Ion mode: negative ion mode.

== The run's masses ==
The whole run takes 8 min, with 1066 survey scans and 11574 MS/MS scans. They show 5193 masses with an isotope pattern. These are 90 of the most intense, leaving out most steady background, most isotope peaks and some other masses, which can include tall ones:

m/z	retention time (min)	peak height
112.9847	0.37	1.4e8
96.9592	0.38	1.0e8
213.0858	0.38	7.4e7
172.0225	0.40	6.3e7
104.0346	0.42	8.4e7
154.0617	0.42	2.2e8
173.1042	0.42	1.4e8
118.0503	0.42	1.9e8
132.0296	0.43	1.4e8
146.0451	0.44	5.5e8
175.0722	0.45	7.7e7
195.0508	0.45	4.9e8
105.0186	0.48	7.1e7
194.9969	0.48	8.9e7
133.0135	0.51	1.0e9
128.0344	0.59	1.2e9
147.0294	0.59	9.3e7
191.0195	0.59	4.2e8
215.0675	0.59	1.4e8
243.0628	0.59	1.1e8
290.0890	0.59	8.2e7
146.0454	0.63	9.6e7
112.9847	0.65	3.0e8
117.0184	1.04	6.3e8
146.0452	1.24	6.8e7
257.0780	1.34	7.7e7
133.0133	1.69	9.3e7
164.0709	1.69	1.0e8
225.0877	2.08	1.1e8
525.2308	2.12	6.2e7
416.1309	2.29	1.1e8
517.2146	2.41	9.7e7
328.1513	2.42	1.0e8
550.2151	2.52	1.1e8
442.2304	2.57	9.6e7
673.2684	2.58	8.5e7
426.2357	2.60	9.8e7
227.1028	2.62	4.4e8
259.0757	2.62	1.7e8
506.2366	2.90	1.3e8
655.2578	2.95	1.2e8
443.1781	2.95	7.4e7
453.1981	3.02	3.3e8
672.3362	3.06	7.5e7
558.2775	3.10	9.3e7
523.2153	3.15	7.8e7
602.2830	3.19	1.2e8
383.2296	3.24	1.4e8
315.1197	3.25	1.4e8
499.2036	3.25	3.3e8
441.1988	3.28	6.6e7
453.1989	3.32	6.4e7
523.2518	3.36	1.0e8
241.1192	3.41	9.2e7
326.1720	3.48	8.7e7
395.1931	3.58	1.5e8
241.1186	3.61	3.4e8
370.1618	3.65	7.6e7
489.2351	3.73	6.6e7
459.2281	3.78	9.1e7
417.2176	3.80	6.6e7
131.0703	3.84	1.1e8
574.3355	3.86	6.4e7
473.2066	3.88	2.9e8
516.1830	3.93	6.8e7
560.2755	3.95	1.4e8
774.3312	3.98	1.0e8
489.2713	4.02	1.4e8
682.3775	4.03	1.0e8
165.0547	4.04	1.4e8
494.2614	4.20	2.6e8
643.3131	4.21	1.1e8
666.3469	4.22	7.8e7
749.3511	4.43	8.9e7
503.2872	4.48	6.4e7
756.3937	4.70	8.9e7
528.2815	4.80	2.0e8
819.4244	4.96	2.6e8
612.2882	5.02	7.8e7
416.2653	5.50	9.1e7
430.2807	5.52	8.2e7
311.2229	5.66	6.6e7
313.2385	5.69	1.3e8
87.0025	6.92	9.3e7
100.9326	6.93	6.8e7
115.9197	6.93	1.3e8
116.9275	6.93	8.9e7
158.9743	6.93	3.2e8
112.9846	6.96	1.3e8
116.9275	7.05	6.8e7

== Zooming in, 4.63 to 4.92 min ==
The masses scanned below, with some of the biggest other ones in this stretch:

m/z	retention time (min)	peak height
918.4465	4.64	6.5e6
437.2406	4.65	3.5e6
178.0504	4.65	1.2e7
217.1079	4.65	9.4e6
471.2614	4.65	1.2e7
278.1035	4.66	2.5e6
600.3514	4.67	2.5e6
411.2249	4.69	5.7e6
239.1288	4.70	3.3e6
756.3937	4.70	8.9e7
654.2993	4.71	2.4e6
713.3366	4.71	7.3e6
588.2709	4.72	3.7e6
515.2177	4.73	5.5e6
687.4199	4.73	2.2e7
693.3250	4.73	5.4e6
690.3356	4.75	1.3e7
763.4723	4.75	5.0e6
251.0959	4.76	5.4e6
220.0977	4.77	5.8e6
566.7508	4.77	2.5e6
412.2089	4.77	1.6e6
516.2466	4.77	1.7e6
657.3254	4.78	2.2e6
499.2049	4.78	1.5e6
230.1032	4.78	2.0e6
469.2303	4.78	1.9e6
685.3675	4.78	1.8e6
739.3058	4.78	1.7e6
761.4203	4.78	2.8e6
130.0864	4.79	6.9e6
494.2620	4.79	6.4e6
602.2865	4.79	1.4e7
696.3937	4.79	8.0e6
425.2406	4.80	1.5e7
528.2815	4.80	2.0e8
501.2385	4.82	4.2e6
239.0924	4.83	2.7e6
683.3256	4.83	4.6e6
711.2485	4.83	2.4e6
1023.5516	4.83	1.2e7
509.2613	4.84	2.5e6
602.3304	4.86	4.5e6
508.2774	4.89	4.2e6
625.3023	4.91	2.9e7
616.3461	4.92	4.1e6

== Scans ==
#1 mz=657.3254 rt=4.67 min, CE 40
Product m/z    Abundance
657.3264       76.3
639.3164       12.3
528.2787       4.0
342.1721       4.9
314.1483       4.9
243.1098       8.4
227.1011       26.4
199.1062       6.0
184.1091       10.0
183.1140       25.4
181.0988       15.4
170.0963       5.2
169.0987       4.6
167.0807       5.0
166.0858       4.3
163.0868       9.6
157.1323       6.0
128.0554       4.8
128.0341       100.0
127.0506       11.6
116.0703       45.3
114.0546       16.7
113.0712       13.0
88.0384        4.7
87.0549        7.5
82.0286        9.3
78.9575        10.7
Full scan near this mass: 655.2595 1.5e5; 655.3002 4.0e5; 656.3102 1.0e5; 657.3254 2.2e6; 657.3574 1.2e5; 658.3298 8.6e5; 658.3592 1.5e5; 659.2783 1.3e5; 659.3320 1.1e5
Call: Small ions: 170.0963 C12H12N-, 128.0341 C5H6NO3-, 116.0703 C5H10NO2-, 113.0712 C5H9N2O-, 87.0549 C3H7N2O-.

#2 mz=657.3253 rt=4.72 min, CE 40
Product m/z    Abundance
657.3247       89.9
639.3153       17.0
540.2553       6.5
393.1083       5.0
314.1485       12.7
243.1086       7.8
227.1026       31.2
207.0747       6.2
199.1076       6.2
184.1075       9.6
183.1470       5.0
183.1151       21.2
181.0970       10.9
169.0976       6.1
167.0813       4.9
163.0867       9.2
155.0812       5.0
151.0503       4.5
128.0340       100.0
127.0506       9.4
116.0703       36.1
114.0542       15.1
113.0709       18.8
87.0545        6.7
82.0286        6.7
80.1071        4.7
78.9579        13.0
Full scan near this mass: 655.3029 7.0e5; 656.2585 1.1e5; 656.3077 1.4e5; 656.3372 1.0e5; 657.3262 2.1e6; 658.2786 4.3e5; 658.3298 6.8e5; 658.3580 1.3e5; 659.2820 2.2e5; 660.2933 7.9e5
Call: Likely formula C32H46N6O9 ([M-H]-, ion C32H45N6O9-). Estimated probability 0.88.
Peak formulas, by exact mass:
657.3247: precursor
393.1083: C21H17N2O6-
314.1485: C17H20N3O3-
243.1086: C9H15N4O4-
207.0747: C10H11N2O3-
199.1076: C9H15N2O3-
184.1075: C8H14N3O2-
183.1151: C14H15-
181.0970: C9H13N2O2-
169.0976: C8H13N2O2-
167.0813: C8H11N2O2-
163.0867: C9H11N2O-
155.0812: C7H11N2O2-
151.0503: C7H7N2O2-
128.0340: C5H6NO3-
127.0506: C5H7N2O2-
116.0703: C5H10NO2-
114.0542: C5H8NO2-
113.0709: C5H9N2O-
82.0286: C4H4NO-
Candidates for C32H46N6O9 [M-H]-, with the chance of each:
CC(N)C(=O)N1CCCC1C(=O)NC(Cc1ccccc1)C(=O)N1CCCC1C(=O)NC(CCC(=O)O)C(=O)NC(C(=O)O)C(C)C (in silico) 0.15
not listed 0.85

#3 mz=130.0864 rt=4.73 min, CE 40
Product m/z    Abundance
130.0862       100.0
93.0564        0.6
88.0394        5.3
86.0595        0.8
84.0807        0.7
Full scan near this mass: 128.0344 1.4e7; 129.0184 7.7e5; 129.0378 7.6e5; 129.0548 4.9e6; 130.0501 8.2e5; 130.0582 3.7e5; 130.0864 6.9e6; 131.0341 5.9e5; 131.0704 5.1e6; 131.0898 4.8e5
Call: Composition C6H12NO2-; not identified further. Estimated probability 1.00. Likely class: Carboxylic acids and derivatives.
Peak formulas, by exact mass:
130.0862: precursor
88.0394: C3H6NO2- (C3H6 lost)
86.0595: C4H8NO- (C2H4O lost)
84.0807: C5H10N- (CH2O2 lost)

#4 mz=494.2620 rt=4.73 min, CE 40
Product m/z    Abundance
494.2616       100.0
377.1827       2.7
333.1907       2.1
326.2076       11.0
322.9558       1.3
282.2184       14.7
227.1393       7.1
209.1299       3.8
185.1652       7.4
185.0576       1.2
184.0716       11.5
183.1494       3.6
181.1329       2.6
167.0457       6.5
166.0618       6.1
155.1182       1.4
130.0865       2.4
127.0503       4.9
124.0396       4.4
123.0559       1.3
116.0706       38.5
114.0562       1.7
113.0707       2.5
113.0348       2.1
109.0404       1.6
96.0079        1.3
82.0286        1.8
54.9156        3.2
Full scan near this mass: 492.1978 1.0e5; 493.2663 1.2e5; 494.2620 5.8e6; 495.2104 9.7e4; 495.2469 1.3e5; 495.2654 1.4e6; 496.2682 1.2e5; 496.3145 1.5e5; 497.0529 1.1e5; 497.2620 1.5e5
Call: Likely formula C23H37N5O7 ([M-H]-, ion C23H36N5O7-). Estimated probability 0.96. Likely class: Polypeptides.
Peak formulas, by exact mass:
494.2616: precursor
227.1393: C11H19N2O3-
185.1652: C10H21N2O-
184.0716: C7H10N3O3-
183.1494: C10H19N2O-
181.1329: C10H17N2O-
167.0457: C7H7N2O3-
130.0865: C6H12NO2-
127.0503: C5H7N2O2-
124.0396: C6H6NO2-
116.0706: C5H10NO2-
114.0562: C5H8NO2-
113.0707: C5H9N2O-
113.0348: C4H5N2O2-
109.0404: C5H5N2O-
82.0286: C4H4NO-

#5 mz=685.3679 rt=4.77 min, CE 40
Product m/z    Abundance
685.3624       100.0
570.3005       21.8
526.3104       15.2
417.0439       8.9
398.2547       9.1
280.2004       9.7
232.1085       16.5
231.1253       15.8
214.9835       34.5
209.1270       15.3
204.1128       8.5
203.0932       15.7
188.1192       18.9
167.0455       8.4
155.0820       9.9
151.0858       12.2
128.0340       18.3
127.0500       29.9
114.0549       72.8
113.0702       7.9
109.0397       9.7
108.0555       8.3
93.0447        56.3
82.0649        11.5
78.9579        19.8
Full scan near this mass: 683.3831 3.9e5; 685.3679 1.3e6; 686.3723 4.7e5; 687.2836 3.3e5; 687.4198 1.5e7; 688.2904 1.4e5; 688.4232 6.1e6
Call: Small ions: 128.0340 C5H6NO3-, 114.0549 C5H8NO2-.

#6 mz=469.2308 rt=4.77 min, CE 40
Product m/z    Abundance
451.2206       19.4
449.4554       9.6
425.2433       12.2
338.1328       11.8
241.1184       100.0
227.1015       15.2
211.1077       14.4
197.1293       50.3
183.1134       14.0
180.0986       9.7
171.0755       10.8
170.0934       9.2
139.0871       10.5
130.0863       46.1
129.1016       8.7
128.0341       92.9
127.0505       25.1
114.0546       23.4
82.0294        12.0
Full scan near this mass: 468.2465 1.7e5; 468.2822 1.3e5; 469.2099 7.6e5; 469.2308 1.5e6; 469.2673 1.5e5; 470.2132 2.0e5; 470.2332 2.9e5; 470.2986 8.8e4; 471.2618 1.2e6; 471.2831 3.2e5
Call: Small ions: 128.0341 C5H6NO3-, 82.0294 C4H4NO-. Candidate ion formulas, none certain: C26H33N2O6-, score 0.17.

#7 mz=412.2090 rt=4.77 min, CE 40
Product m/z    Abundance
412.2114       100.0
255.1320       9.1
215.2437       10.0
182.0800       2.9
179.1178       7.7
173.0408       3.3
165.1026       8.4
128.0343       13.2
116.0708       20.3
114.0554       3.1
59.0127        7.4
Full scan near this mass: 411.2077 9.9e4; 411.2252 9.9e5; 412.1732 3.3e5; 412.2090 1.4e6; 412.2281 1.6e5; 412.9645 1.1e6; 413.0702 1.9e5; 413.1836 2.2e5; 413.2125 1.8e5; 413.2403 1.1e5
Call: Small ions: 128.0343 C5H6NO3-, 116.0708 C5H10NO2-, 114.0554 C5H8NO2-, 59.0127 C2H3O2-. The spectrum may be mixed.

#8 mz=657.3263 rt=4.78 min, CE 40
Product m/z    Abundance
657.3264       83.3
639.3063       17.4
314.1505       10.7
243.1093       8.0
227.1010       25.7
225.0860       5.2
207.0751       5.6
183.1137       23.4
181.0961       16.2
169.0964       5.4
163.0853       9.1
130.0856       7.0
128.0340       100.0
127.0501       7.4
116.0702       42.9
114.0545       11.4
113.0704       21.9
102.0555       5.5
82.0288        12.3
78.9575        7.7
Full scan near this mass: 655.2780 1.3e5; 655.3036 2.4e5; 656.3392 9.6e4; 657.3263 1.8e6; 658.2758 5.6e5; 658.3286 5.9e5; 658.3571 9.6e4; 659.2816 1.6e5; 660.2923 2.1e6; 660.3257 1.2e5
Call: Small ions: 128.0340 C5H6NO3-, 116.0702 C5H10NO2-, 102.0555 C4H8NO2-, 82.0288 C4H4NO-.

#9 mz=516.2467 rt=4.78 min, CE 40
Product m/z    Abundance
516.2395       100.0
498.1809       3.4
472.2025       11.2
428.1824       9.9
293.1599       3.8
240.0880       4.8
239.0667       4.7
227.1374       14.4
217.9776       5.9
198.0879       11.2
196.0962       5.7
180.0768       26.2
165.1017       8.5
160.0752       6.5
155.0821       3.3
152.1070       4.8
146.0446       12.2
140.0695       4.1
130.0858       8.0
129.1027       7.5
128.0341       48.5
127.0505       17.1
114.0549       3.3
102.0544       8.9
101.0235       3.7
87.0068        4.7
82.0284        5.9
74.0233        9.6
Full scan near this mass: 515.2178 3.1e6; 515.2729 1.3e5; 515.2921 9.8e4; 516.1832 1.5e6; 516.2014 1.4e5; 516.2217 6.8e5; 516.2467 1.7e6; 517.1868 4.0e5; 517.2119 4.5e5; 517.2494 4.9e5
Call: Likely formula C23H37N5O7 ([M+Na-2H]-, ion C23H35N5NaO7-). This ion alone may not settle the call. Estimated probability 0.82. The spectrum may be mixed.
Peak formulas, by exact mass:
516.2395: precursor
472.2025: C22H31N3NaO7- (CH4N2 lost)
428.1824: C22H26N3O6-
240.0880: C12H10N5O-
196.0962: C10H14NO3-
165.1017: C9H13N2O-
160.0752: C10H10NO-
152.1070: C9H14NO-
140.0695: C7H10NO2-
130.0858: C6H12NO2-
129.1027: C6H13N2O-
128.0341: C5H6NO3-
114.0549: C5H8NO2-
102.0544: C4H8NO2-
101.0235: C4H5O3-
82.0284: C4H4NO-
74.0233: C2H4NO2-

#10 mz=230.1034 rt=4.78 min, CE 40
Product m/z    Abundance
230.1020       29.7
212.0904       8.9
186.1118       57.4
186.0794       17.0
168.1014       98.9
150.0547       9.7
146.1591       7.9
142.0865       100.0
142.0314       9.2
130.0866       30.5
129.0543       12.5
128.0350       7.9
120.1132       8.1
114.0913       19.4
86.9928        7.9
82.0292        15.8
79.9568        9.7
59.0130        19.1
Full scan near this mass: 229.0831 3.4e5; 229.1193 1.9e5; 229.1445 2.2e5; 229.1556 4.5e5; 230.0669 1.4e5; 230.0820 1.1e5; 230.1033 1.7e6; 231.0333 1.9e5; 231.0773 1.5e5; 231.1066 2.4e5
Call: Composition C10H16NO5-; not identified further. Estimated probability 1.00. Likely class: Carboxylic acids and derivatives.
Peak formulas, by exact mass:
230.1020: precursor
212.0904: C10H14NO4- (H2O lost)
186.1118: C9H16NO3- (CO2 lost)
168.1014: C9H14NO2- (CH2O3 lost)
150.0547: C8H8NO2-
142.0865: C7H12NO2- (C3H4O3 lost)
130.0866: C6H12NO2- (C4H4O3 lost)
129.0543: C6H9O3- (C4H7NO2 lost)
128.0350: C5H6NO3- (C5H10O2 lost)
114.0913: C6H12NO- (C4H4O4 lost)
82.0292: C4H4NO- (C6H12O4 lost)
59.0130: C2H3O2- (C8H13NO3 lost)

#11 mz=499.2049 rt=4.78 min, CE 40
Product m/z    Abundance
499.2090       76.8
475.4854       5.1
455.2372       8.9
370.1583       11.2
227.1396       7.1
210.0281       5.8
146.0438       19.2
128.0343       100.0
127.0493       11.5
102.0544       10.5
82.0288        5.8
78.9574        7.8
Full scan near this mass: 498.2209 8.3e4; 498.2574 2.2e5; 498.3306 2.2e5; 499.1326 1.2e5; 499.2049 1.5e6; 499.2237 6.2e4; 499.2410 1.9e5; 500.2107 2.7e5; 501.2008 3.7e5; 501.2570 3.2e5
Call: Mass differences fit C5H7NO3 to 370.1583. Small ions: 128.0343 C5H6NO3-, 102.0544 C4H8NO2-, 82.0288 C4H4NO-.

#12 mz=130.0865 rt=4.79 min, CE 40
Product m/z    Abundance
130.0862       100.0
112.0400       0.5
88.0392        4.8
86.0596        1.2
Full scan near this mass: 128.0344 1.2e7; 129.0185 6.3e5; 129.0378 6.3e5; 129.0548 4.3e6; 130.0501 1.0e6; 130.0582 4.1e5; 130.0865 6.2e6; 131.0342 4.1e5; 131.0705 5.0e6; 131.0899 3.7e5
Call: Composition C6H12NO2-; not identified further. Estimated probability 1.00. Likely class: Carboxylic acids and derivatives.
Peak formulas, by exact mass:
130.0862: precursor
88.0392: C3H6NO2- (C3H6 lost)
86.0596: C4H8NO- (C2H4O lost)

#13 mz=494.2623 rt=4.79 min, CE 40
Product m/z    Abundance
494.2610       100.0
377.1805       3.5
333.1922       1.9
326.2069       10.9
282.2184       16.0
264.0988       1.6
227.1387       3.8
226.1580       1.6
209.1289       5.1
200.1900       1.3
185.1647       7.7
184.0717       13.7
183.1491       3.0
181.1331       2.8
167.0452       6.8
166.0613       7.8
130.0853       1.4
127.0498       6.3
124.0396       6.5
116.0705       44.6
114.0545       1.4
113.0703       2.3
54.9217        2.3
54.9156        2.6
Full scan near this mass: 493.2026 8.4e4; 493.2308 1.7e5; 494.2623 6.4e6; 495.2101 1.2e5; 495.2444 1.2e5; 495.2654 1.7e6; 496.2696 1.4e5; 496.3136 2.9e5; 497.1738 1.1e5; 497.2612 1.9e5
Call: Likely formula C23H37N5O7 ([M-H]-, ion C23H36N5O7-). Estimated probability 0.97. Likely class: Polypeptides.
Peak formulas, by exact mass:
494.2610: precursor
377.1805: C18H25N4O5- (C5H11NO2 lost)
227.1387: C11H19N2O3-
209.1289: C11H17N2O2-
185.1647: C10H21N2O-
184.0717: C7H10N3O3-
183.1491: C10H19N2O-
181.1331: C10H17N2O-
167.0452: C7H7N2O3-
166.0613: C7H8N3O2-
127.0498: C5H7N2O2-
124.0396: C6H6NO2-
116.0705: C5H10NO2-
113.0703: C5H9N2O-

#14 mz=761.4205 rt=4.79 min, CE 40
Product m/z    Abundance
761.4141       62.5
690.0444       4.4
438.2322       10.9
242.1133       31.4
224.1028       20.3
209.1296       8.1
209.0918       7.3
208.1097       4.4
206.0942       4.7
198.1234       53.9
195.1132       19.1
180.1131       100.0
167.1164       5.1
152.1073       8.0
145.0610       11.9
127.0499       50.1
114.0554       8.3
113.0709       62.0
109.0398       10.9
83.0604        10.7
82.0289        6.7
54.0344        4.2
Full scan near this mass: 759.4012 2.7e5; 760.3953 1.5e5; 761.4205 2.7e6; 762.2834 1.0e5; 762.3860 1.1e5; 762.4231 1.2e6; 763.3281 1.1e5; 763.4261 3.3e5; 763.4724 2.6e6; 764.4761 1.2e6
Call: Small ions: 114.0554 C5H8NO2-, 113.0709 C5H9N2O-, 83.0604 C4H7N2-, 82.0289 C4H4NO-.

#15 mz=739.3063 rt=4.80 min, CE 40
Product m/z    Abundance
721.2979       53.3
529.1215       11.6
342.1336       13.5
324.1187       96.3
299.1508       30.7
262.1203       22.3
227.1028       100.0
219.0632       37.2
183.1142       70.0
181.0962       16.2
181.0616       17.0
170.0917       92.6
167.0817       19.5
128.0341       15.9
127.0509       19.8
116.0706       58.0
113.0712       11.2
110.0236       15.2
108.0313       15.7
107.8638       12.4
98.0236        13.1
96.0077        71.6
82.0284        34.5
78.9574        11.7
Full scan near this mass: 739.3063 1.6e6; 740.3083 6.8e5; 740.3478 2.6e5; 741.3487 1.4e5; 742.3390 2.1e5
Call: Small ions: 128.0341 C5H6NO3-, 116.0706 C5H10NO2-, 113.0712 C5H9N2O-, 110.0236 C5H4NO2-, 98.0236 C4H4NO2-.

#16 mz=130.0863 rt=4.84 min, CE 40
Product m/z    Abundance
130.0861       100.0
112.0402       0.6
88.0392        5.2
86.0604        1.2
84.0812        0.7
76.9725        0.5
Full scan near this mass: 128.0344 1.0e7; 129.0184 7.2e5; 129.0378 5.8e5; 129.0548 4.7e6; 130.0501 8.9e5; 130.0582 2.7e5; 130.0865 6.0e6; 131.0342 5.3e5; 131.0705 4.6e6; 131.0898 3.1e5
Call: Composition C6H12NO2-; not identified further. Estimated probability 1.00. Likely class: Carboxylic acids and derivatives.
Peak formulas, by exact mass:
130.0861: precursor
88.0392: C3H6NO2- (C3H6 lost)
86.0604: C4H8NO- (C2H4O lost)
84.0812: C5H10N- (CH2O2 lost)

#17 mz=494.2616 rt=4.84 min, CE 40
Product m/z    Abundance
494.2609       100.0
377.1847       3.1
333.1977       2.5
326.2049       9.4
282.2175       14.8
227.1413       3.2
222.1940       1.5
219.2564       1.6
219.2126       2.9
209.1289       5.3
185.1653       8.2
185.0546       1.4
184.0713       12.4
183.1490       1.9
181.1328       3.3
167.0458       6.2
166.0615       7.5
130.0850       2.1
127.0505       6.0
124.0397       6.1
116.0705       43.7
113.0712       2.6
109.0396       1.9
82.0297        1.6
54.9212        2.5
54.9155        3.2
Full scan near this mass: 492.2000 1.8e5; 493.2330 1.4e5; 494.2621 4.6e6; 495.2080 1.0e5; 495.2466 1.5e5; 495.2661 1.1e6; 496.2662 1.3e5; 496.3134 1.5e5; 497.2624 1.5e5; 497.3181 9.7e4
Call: Likely formula C23H37N5O7 ([M-H]-, ion C23H36N5O7-). Estimated probability 0.97. Likely class: Polypeptides.
Peak formulas, by exact mass:
494.2609: precursor
333.1977: C15H29N2O6- (C8H7N3O lost)
326.2049: C16H28N3O4- (C7H8N2O3 lost)
227.1413: C16H19O-
209.1289: C11H17N2O2-
185.1653: C10H21N2O-
184.0713: C7H10N3O3-
183.1490: C10H19N2O-
181.1328: C10H17N2O-
167.0458: C7H7N2O3-
166.0615: C7H8N3O2-
127.0505: C5H7N2O2-
124.0397: C6H6NO2-
116.0705: C5H10NO2-
113.0712: C5H9N2O-
109.0396: C5H5N2O-

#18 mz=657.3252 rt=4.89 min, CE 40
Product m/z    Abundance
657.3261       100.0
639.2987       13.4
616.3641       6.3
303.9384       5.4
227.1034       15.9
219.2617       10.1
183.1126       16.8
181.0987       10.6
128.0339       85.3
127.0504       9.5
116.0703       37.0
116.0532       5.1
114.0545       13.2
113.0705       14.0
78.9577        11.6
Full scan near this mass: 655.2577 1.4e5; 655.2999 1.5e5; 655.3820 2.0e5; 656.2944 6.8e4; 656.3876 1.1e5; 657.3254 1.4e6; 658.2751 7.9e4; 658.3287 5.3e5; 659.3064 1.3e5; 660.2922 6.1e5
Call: Small ions: 128.0339 C5H6NO3-, 116.0703 C5H10NO2-.

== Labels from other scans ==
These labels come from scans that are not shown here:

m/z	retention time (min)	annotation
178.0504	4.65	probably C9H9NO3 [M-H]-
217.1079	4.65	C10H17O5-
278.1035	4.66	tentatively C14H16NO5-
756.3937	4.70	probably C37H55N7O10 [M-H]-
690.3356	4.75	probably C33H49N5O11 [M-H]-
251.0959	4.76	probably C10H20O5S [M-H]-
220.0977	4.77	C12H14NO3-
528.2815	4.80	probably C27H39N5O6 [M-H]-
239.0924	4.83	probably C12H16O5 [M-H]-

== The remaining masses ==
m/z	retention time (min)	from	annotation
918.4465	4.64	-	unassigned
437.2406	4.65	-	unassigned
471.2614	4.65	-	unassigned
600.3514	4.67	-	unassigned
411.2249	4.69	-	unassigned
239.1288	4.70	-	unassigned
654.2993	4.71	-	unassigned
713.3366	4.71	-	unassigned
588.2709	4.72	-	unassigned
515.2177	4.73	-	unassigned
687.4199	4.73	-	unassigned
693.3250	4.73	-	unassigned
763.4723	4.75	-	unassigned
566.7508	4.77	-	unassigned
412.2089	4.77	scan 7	unassigned
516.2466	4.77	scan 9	probably C23H37N5O7 [M+Na-2H]- (the spectrum may be mixed)
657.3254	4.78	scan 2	probably C32H46N6O9 [M-H]-
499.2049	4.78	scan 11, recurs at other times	unassigned (perhaps background, or a peak's tail)
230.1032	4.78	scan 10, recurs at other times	C10H16NO5- (perhaps background, or a peak's tail)
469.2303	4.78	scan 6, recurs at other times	unassigned (perhaps background, or a peak's tail)
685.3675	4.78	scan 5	unassigned
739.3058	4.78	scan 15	unassigned
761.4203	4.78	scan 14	unassigned
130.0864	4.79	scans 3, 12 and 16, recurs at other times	C6H12NO2- (perhaps background, or a peak's tail)
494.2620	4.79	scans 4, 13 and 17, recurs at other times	probably C23H37N5O7 [M-H]- (perhaps background, or a peak's tail)
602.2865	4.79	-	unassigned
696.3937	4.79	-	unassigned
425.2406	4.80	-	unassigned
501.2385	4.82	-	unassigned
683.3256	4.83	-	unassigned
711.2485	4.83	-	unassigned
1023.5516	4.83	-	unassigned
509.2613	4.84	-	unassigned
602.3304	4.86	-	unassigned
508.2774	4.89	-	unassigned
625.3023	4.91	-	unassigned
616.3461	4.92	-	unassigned